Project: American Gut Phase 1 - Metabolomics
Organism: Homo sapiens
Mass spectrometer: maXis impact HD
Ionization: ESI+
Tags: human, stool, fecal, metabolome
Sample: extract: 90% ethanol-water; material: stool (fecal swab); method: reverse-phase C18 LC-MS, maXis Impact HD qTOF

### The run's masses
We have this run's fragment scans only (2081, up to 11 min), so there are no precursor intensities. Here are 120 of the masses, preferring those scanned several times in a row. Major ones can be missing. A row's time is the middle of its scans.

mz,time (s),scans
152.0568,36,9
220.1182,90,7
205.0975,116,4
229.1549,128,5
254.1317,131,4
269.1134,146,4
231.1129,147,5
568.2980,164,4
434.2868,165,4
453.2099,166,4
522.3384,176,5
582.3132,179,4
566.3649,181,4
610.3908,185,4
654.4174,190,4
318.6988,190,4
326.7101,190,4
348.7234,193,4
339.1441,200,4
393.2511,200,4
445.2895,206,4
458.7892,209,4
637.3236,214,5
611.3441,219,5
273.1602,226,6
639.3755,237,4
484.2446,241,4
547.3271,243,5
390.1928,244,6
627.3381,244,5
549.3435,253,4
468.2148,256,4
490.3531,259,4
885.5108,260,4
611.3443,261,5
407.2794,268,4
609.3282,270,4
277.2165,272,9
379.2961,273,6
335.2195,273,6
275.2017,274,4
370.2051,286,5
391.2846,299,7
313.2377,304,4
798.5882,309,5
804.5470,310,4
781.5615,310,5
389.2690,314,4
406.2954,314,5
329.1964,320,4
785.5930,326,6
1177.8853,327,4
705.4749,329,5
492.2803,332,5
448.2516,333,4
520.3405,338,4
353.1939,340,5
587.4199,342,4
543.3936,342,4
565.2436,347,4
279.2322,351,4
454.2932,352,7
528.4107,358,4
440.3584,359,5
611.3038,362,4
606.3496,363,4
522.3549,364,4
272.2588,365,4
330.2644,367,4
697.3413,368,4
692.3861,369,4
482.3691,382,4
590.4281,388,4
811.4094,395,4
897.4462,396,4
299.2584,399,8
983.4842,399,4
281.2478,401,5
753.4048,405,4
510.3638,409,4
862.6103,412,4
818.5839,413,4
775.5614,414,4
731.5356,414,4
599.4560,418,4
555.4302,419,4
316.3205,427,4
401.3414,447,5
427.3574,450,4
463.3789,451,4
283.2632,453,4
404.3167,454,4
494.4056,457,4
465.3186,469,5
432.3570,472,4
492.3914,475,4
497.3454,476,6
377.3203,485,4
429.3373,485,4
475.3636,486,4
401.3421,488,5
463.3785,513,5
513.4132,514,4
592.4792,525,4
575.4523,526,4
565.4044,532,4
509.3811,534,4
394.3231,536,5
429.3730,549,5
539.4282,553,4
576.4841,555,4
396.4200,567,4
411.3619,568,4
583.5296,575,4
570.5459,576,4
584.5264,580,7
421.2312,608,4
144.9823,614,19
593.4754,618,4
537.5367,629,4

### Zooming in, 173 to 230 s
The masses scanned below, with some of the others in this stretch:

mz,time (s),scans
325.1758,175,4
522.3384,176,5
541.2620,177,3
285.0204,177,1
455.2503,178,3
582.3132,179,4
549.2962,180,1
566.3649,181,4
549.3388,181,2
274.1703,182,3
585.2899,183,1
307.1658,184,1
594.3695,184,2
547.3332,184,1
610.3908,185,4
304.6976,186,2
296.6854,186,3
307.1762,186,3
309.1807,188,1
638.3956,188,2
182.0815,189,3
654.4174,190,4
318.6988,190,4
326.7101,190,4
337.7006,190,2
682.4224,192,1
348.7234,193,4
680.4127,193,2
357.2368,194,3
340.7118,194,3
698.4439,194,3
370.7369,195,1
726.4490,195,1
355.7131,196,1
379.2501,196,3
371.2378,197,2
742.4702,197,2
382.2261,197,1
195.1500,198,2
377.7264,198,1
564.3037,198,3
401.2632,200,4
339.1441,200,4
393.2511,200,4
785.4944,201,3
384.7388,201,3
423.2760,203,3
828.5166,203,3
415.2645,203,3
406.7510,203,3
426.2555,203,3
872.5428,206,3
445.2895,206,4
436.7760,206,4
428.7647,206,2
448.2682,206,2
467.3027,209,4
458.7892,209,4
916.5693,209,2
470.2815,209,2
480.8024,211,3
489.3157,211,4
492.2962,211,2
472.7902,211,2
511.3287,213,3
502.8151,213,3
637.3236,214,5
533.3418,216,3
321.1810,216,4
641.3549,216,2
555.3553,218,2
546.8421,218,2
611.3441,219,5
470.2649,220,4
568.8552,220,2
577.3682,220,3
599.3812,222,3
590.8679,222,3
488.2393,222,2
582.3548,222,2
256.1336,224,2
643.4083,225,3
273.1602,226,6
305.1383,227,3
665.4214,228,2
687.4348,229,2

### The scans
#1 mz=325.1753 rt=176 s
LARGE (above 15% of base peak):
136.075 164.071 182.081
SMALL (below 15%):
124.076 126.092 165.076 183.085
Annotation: Best ion formula, uncertain: C16H25N2O5+. This ion alone may not settle the call.
Assigned peaks:
  124.076 C7H10NO+
  126.092 C7H12NO+
  136.075 C8H10NO+
  164.071 C9H10NO2+
  182.081 C9H12NO3+

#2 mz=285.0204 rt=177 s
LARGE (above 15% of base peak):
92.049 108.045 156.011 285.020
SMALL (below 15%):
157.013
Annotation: Likely Sulfachloropyridazine, Nc1ccc(S(=O)(=O)Nc2ccc(Cl)nn2)cc1 (C10H9ClN4O2S, [M+H]+). Class: Benzene and substituted derivatives.
Assigned peaks:
  92.049 C6H6N+ (piece *c1ccc(N)cc1)
  108.045 C6H6NO+
  156.011 C6H6NO2S+ (piece *S(=O)(=O)c1ccc(N)cc1)
  285.020 C10H10ClN4O2S+ (precursor)
Possible structures for C10H9ClN4O2S [M+H]+ (probability):
  0.88 Sulfachloropyridazine, Nc1ccc(S(=O)(=O)Nc2ccc(Cl)nn2)cc1
  0.04 Sulfaclozine, Nc1ccc(S(=O)(=O)Nc2cncc(Cl)n2)cc1
  0.08 none of these

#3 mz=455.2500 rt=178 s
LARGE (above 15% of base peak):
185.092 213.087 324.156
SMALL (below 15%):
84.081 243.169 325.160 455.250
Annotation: Best ion formula, uncertain: C21H35N4O7+.
Assigned peaks:
  84.081 C5H10N+
  185.092 C8H13N2O3+
  213.087 C9H13N2O4+
  324.156 C15H22N3O5+
  455.250 C21H35N4O7+ (precursor)

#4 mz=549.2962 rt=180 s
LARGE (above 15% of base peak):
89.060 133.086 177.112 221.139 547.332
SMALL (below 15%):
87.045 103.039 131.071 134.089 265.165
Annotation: Low-mass fragments fit 133.086 C6H13O3+, 131.071 C6H11O3+, 103.039 C4H7O3+, 89.060 C4H9O2+, 87.045 C4H7O2+. Often a marker: 133.086 (polyethylene glycol unit), 89.060 (polyethylene glycol unit); isomers are possible.

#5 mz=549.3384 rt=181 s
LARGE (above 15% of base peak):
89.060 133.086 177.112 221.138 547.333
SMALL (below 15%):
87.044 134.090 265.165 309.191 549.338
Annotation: Low-mass fragments fit 133.086 C6H13O3+, 89.060 C4H9O2+, 87.044 C4H7O2+. Often a marker: 133.086 (polyethylene glycol unit), 89.060 (polyethylene glycol unit); isomers are possible.

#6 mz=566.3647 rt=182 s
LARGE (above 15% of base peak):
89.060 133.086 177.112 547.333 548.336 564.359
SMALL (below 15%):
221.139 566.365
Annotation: Low-mass fragments fit 133.086 C6H13O3+, 89.060 C4H9O2+. Often a marker: 133.086 (polyethylene glycol unit), 89.060 (polyethylene glycol unit); isomers are possible.

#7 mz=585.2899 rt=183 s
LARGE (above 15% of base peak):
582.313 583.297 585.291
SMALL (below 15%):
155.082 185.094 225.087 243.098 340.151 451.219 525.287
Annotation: Best ion formula, uncertain: C24H50KO13+. This scan alone may not settle the call. Some main peaks are unassigned, so the spectrum may be mixed.

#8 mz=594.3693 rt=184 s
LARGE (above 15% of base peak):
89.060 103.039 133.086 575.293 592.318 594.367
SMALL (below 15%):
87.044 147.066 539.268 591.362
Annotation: Ion C25H56NO14+, likely [M+NH4]+ of C25H52O14; structure open.

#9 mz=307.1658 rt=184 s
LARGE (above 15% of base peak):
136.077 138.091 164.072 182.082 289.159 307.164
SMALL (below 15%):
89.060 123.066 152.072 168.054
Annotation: Best ion formula, uncertain: C16H23N2O4+. This scan alone may not settle the call.
Assigned peaks:
  123.066 C4H11O4+
  136.077 C8H10NO+
  138.091 C8H12NO+
  164.072 C9H10NO2+
  182.082 C9H12NO3+
  307.164 C16H23N2O4+ (precursor)

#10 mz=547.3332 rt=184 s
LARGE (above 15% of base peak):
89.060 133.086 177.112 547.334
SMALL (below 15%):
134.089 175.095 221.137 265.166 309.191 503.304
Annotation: Likely dodecaethylene glycol, OCCOCCOCCOCCOCCOCCOCCOCCOCCOCCOCCOCCO (C24H50O13, [M+H]+). Class: Organooxygen compounds.
Assigned peaks:
  89.060 C4H9O2+ (piece *CCOCCO)
  133.086 C6H13O3+ (piece *CCOCCOCCO)
  177.112 C8H17O4+ (piece *CCOCCOCCOCCO)
  265.166 C12H25O6+ (piece *CCOCCOCCOCCOCCOCCO)
  309.191 C14H29O7+ (piece *CCOCCOCCOCCOCCOCCOCCO)
  503.304 C22H47O12+ (loss of C2H4O)
  547.334 C24H51O13+ (precursor)
Possible structures for C24H50O13 [M+H]+ (probability):
  0.71 dodecaethylene glycol, OCCOCCOCCOCCOCCOCCOCCOCCOCCOCCOCCOCCO
  0.29 none of these

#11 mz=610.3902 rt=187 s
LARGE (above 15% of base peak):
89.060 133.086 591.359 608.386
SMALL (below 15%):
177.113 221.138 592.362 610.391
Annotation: Low-mass fragments fit 133.086 C6H13O3+, 89.060 C4H9O2+. Often a marker: 133.086 (polyethylene glycol unit), 89.060 (polyethylene glycol unit); isomers are possible.

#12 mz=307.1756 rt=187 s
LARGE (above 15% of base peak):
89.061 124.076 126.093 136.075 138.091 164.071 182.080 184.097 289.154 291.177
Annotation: Low-mass fragments fit 124.076 C7H10NO+.

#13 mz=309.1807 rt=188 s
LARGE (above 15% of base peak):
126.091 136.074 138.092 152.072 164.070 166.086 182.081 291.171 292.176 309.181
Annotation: Composition C16H25N2O4+; not identified further.
Assigned peaks:
  126.091 C7H12NO+
  138.092 C8H12NO+
  152.072 C8H10NO2+
  164.070 C9H10NO2+
  166.086 C9H12NO2+
  182.081 C9H12NO3+
  291.171 C16H23N2O3+ (loss of H2O)
  309.181 C16H25N2O4+ (precursor)

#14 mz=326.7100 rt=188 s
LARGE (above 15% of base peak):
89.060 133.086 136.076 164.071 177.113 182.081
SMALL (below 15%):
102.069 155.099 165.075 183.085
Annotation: Low-mass fragments fit 89.060 C4H9O2+. Often a marker: 89.060 (polyethylene glycol unit); isomers are possible.

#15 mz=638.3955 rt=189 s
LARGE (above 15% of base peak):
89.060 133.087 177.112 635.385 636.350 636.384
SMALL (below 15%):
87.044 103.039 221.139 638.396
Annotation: Ion C27H60NO15+, likely [M+NH4]+ of C27H56O15; structure open. Class: Organooxygen compounds.
Assigned peaks:
  87.044 C4H7O2+
  89.060 C4H9O2+
  103.039 C4H7O3+
  133.087 C6H13O3+
  177.112 C8H17O4+
  221.139 C10H21O5+
  638.396 C27H60NO15+ (precursor)
Possible structures for C27H56O15 [M+NH4]+ (probability):
  0.06 OCCOCCOCCOCCOCCOCCOCCOCCOCCOCCOCCOCCOCCOCO (in silico)
  0.05 OCCOCCOCCOCCOCCOCCOCCOCCOCCOCCOCCOCCOCC(O)CO (in silico)
  0.89 none of these

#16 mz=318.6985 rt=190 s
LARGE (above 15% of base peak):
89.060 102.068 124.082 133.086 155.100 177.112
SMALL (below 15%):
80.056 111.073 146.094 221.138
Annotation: Low-mass fragments fit 89.060 C4H9O2+. Often a marker: 89.060 (polyethylene glycol unit); isomers are possible.

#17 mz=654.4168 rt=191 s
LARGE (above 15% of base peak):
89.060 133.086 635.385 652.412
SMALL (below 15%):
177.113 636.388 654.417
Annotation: Likely HO-PEG14-OH, OCCOCCOCCOCCOCCOCCOCCOCCOCCOCCOCCOCCOCCOCCO (C28H58O15, [M+NH4]+). The selected precursor is its M+2 isotope peak.

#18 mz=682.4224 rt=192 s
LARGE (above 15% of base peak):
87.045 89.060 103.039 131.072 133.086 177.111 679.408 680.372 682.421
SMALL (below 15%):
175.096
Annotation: Ion C29H64NO16+, likely [M+NH4]+ of C29H60O16; structure open. This scan alone may not settle the call.
Assigned peaks:
  87.045 C4H7O2+
  89.060 C4H9O2+
  103.039 C4H7O3+
  133.086 C6H13O3+
  175.096 C8H15O4+
  682.421 C29H64NO16+ (precursor)

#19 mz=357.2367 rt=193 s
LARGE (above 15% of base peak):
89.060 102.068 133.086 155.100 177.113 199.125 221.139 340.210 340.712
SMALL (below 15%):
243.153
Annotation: Losses from the precursor: NH3 to 340.210. Low-mass fragments fit 133.086 C6H13O3+, 89.060 C4H9O2+. Often a marker: 133.086 (polyethylene glycol unit), 89.060 (polyethylene glycol unit); isomers are possible.

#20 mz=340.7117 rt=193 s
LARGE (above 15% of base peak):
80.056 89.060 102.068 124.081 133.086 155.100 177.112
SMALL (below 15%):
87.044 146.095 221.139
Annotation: Low-mass fragments fit 133.086 C6H13O3+, 89.060 C4H9O2+, 87.044 C4H7O2+. Often a marker: 133.086 (polyethylene glycol unit), 89.060 (polyethylene glycol unit); isomers are possible.

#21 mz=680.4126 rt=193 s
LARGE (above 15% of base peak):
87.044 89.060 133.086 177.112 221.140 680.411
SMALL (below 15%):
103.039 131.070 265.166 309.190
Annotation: Low-mass fragments fit 133.086 C6H13O3+, 131.070 C6H11O3+, 103.039 C4H7O3+, 89.060 C4H9O2+, 87.044 C4H7O2+. Often a marker: 133.086 (polyethylene glycol unit), 89.060 (polyethylene glycol unit); isomers are possible.

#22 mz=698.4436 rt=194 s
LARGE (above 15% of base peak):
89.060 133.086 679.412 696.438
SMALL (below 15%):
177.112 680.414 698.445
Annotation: Tentatively HO-PEG15-OH, OCCOCCOCCOCCOCCOCCOCCOCCOCCOCCOCCOCCOCCOCCOCCO (C30H62O16, [M+NH4]+). The selected precursor is its M+2 isotope peak.

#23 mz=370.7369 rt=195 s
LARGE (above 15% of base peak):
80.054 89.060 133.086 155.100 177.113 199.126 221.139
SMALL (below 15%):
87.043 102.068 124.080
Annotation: Low-mass fragments fit 133.086 C6H13O3+, 89.060 C4H9O2+, 87.043 C4H7O2+. Often a marker: 133.086 (polyethylene glycol unit), 89.060 (polyethylene glycol unit); isomers are possible.

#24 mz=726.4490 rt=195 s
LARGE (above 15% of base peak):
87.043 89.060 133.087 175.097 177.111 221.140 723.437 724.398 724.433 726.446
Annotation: Best ion formula, uncertain: C31H68NO17+.
Assigned peaks:
  89.060 C4H9O2+
  133.087 C6H13O3+
  175.097 C8H15O4+
  177.111 C8H17O4+
  221.140 C13H19NO2+•
  726.446 C31H68NO17+ (precursor)

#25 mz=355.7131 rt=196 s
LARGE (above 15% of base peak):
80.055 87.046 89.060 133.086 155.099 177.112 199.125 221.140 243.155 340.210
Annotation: Low-mass fragments fit 133.086 C6H13O3+, 89.060 C4H9O2+. Often a marker: 133.086 (polyethylene glycol unit), 89.060 (polyethylene glycol unit); isomers are possible.

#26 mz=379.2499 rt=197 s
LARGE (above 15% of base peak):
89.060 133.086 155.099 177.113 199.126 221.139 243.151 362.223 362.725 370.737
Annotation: Best ion formula, uncertain: C22H35O5+. This scan alone may not settle the call.

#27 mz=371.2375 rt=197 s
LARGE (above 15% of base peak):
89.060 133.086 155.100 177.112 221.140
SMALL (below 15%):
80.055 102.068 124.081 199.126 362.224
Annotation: Low-mass fragments fit 133.086 C6H13O3+, 89.060 C4H9O2+. Often a marker: 133.086 (polyethylene glycol unit), 89.060 (polyethylene glycol unit); isomers are possible.

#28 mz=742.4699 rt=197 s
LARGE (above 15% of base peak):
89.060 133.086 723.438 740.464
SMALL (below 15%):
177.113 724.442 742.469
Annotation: Low-mass fragments fit 133.086 C6H13O3+, 89.060 C4H9O2+. Often a marker: 133.086 (polyethylene glycol unit), 89.060 (polyethylene glycol unit); isomers are possible.

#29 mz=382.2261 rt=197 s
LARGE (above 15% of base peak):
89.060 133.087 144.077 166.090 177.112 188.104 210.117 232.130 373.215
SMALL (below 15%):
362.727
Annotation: Low-mass fragments fit 133.087 C6H13O3+, 89.060 C4H9O2+. Often a marker: 133.087 (polyethylene glycol unit), 89.060 (polyethylene glycol unit); isomers are possible. Formula candidates: C17H36NO6S+, score 0.22.

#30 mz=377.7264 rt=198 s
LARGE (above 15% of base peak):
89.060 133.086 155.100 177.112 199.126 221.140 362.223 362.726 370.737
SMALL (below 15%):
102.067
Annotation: Low-mass fragments fit 133.086 C6H13O3+, 89.060 C4H9O2+. Often a marker: 133.086 (polyethylene glycol unit), 89.060 (polyethylene glycol unit); isomers are possible.

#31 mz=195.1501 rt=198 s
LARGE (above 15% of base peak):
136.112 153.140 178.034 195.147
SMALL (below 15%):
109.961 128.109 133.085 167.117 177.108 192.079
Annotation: Losses from the precursor: C2H2O to 153.140. Low-mass fragments fit 136.112 C9H14N+.

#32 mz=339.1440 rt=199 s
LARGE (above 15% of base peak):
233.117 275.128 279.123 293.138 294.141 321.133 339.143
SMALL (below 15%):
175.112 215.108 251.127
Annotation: Ion C17H23O7+, likely [M+H]+ of C17H22O7; structure open. Class: Prenol lipids.
Assigned peaks:
  175.112 C12H15O+
  233.117 C14H17O3+
  251.127 C14H19O4+ (loss of C3H4O3)
  275.128 C16H19O4+ (loss of CH2O2 + H2O)
  279.123 C15H19O5+ (loss of C2H4O2)
  293.138 C16H21O5+ (loss of CH2O2)
  321.133 C17H21O6+ (loss of H2O)
  339.143 C17H23O7+ (precursor)

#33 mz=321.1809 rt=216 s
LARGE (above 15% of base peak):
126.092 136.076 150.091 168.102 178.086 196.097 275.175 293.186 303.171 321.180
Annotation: Composition C17H25N2O4+; not identified further.
Assigned peaks:
  126.092 C7H12NO+
  136.076 C8H10NO+
  150.091 C9H12NO+
  168.102 C9H14NO2+
  178.086 C10H12NO2+
  196.097 C10H14NO3+
  275.175 C16H23N2O2+ (loss of CH2O2)
  293.186 C16H25N2O3+ (loss of CO)
  303.171 C17H23N2O3+ (loss of H2O)
  321.180 C17H25N2O4+ (precursor)

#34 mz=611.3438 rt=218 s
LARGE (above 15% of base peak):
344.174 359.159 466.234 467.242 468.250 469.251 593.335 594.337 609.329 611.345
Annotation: Ion C33H47N4O7+, likely [M+H]+ of C33H46N4O7; structure open. Class: Tetrapyrroles and derivatives.
Assigned peaks:
  344.174 C19H24N2O4+•
  359.159 C19H23N2O5+
  466.234 C26H32N3O5+
  468.250 C26H34N3O5+
  593.335 C33H45N4O6+ (loss of H2O)
  611.345 C33H47N4O7+ (precursor)
Possible structures for C33H46N4O7 [M+H]+ (probability):
  0.06 CCC1C(C=C2NC(Cc3[nH]c(CC4NC(=O)C(C(C)O)=C4C)c(C)c3CCC(=O)O)=C(CCC(=O)O)C2C)NC(=O)C1C
  0.06 CC=C1C(O)NC(Cc2[nH]c(C=c3[nH]c(=C(O)C4NC(=O)C(C)C4CC)c(C)c3CCC(=O)O)c(CCC(=O)O)c2C)C1C
  0.88 none of these

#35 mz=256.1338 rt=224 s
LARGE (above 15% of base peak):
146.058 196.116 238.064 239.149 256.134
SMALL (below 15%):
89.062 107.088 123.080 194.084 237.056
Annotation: Composition C16H18NO2+; not identified further. This scan alone may not settle the call. Some main peaks are unassigned, so the spectrum may be mixed.

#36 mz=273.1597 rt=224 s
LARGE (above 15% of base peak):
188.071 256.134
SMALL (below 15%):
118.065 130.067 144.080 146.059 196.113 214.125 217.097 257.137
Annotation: Ion C16H21N2O2+, likely [M+H]+ of C16H20N2O2; structure open. Class: Indoles and derivatives.
Assigned peaks:
  118.065 C8H8N+
  188.071 C11H10NO2+ (loss of C5H11N)
  196.113 C14H14N+ (loss of C2H7NO2)
  217.097 C12H13N2O2+ (loss of C4H8)
  256.134 C16H18NO2+ (loss of NH3)
Possible structures for C16H20N2O2 [M+H]+ (probability):
  0.19 CC(C)=CCc1cccc2[nH]cc(CC(N)C(=O)O)c12
  0.12 R-n-dmat, C=CC(C)(C)n1cc(CC(N)C(=O)O)c2ccccc21
  0.04 2-amino-3-[1-(3-methylbut-2-enyl)indol-3-yl]propanoic acid, CC(C)=CCn1cc(CC(N)C(=O)O)c2ccccc21
  0.04 7-(3-methylbut-2-enyl)-tryptophan, CC(C)=CCc1cccc2c(CC(N)C(=O)O)c[nH]c12
  0.04 CC(C)=CCc1ccc2c(CC(N)C(=O)O)c[nH]c2c1
  0.57 none of these

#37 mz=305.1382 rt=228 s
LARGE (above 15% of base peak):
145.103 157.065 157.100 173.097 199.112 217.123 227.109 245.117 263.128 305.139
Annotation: Composition C17H21O5+; not identified further. This scan alone may not settle the call.

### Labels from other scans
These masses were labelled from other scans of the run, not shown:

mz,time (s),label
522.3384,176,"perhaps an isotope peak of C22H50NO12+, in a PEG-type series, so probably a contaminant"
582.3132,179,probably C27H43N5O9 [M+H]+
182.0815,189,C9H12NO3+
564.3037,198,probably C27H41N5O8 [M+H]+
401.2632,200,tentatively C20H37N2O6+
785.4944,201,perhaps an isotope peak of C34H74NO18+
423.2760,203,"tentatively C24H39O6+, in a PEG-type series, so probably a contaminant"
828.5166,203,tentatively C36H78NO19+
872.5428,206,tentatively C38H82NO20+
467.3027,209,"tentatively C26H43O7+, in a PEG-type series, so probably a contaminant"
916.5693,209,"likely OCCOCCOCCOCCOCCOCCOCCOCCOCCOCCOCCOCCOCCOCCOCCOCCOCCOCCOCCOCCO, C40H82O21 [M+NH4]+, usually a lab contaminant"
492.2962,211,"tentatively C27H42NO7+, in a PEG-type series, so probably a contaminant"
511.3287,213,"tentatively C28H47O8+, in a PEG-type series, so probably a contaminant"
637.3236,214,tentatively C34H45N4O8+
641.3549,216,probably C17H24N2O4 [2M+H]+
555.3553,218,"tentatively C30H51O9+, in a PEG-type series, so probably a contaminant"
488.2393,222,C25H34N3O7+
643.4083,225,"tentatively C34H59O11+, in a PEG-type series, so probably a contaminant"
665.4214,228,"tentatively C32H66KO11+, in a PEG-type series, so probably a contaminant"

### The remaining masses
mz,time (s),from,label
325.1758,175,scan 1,tentatively C16H25N2O5+
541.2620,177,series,"likely a PEG-type polymer or detergent, in a series with steps of C2H4O"
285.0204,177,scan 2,"likely Sulfachloropyridazine, C10H9ClN4O2S [M+H]+, often an added standard"
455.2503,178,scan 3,tentatively C21H35N4O7+
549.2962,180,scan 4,no label
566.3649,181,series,"likely a PEG-type polymer or detergent, in a series with steps of C2H4O"
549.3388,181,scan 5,no label
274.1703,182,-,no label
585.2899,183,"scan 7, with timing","probably [M+K]+ of the molecule that gives 547.3332 (likely dodecaethylene glycol), usually a lab contaminant"
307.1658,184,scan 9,tentatively C16H23N2O4+
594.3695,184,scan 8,probably C25H52O14 [M+NH4]+
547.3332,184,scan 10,"likely dodecaethylene glycol, C24H50O13 [M+H]+, usually a lab contaminant"
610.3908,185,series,"likely a PEG-type polymer or detergent, in a series with steps of C2H4O"
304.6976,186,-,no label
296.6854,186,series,"likely a PEG-type polymer or detergent, in a series with steps of C2H4O"
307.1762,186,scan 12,no label
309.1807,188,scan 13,C16H25N2O4+
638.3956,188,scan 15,probably C27H56O15 [M+NH4]+
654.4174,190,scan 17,"perhaps an isotope peak of C28H62NO15+, in a PEG-type series, so probably a contaminant"
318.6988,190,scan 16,no label
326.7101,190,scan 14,no label
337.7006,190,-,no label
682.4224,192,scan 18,probably C29H60O16 [M+NH4]+
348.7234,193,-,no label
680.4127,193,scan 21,no label
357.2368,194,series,"likely a PEG-type polymer or detergent, in a series with steps of C2H4O"
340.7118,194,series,"likely a PEG-type polymer or detergent, in a series with steps of C2H4O"
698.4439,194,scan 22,"perhaps an isotope peak of C30H66NO16+, in a PEG-type series, so probably a contaminant"
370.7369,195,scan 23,no label
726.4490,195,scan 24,tentatively C31H68NO17+
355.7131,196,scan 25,no label
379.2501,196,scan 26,"tentatively C22H35O5+, in a PEG-type series, so probably a contaminant"
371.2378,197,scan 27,no label
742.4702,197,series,"likely a PEG-type polymer or detergent, in a series with steps of C2H4O"
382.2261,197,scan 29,no label
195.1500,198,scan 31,no label
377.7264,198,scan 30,no label
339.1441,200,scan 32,probably C17H22O7 [M+H]+
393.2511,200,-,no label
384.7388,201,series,"likely a PEG-type polymer or detergent, in a series with steps of C2H4O"
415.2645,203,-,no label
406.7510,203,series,"likely a PEG-type polymer or detergent, in a series with steps of C2H4O"
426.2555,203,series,"likely a PEG-type polymer or detergent, in a series with steps of C2H4O"
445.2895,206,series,"likely a PEG-type polymer or detergent, in a series with steps of C2H4O"
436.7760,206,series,"likely a PEG-type polymer or detergent, in a series with steps of C2H4O"
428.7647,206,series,"likely a PEG-type polymer or detergent, in a series with steps of C2H4O"
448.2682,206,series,"likely a PEG-type polymer or detergent, in a series with steps of C2H4O"
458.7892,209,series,"likely a PEG-type polymer or detergent, in a series with steps of C2H4O"
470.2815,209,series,"likely a PEG-type polymer or detergent, in a series with steps of C2H4O"
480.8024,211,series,"likely a PEG-type polymer or detergent, in a series with steps of C2H4O"
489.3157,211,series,"likely a PEG-type polymer or detergent, in a series with steps of C2H4O"
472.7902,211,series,"likely a PEG-type polymer or detergent, in a series with steps of C2H4O"
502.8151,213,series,"likely a PEG-type polymer or detergent, in a series with steps of C2H4O"
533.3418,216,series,"likely a PEG-type polymer or detergent, in a series with steps of C2H4O"
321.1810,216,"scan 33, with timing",probably [M+H]+ of the molecule that gives 641.3549 (C17H24N2O4)
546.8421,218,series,"likely a PEG-type polymer or detergent, in a series with steps of C2H4O"
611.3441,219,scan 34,probably C33H46N4O7 [M+H]+
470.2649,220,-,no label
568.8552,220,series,"likely a PEG-type polymer or detergent, in a series with steps of C2H4O"
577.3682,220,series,"likely a PEG-type polymer or detergent, in a series with steps of C2H4O"
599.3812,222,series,"likely a PEG-type polymer or detergent, in a series with steps of C2H4O"
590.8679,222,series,"likely a PEG-type polymer or detergent, in a series with steps of C2H4O"
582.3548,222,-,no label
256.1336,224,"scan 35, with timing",probably [M+H-NH3]+ of the molecule that gives 273.1602 (C16H20N2O2)
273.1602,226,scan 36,probably C16H20N2O2 [M+H]+
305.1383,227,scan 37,probably C17H21O5+
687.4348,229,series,"likely a PEG-type polymer or detergent, in a series with steps of C2H4O"

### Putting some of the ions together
- At 184 s, 2 masses probably come from one molecule, likely dodecaethylene glycol (C24H50O13), usually a lab contaminant: 547.3332 [M+H]+ and 585.2899 [M+K]+.
- At 216 s, 2 masses probably come from one molecule, C17H24N2O4: 641.3549 [2M+H]+ and 321.1810 [M+H]+.
- At 226 s, 2 masses probably come from one molecule, C16H20N2O2: 273.1602 [M+H]+ and 256.1336 [M+H-NH3]+.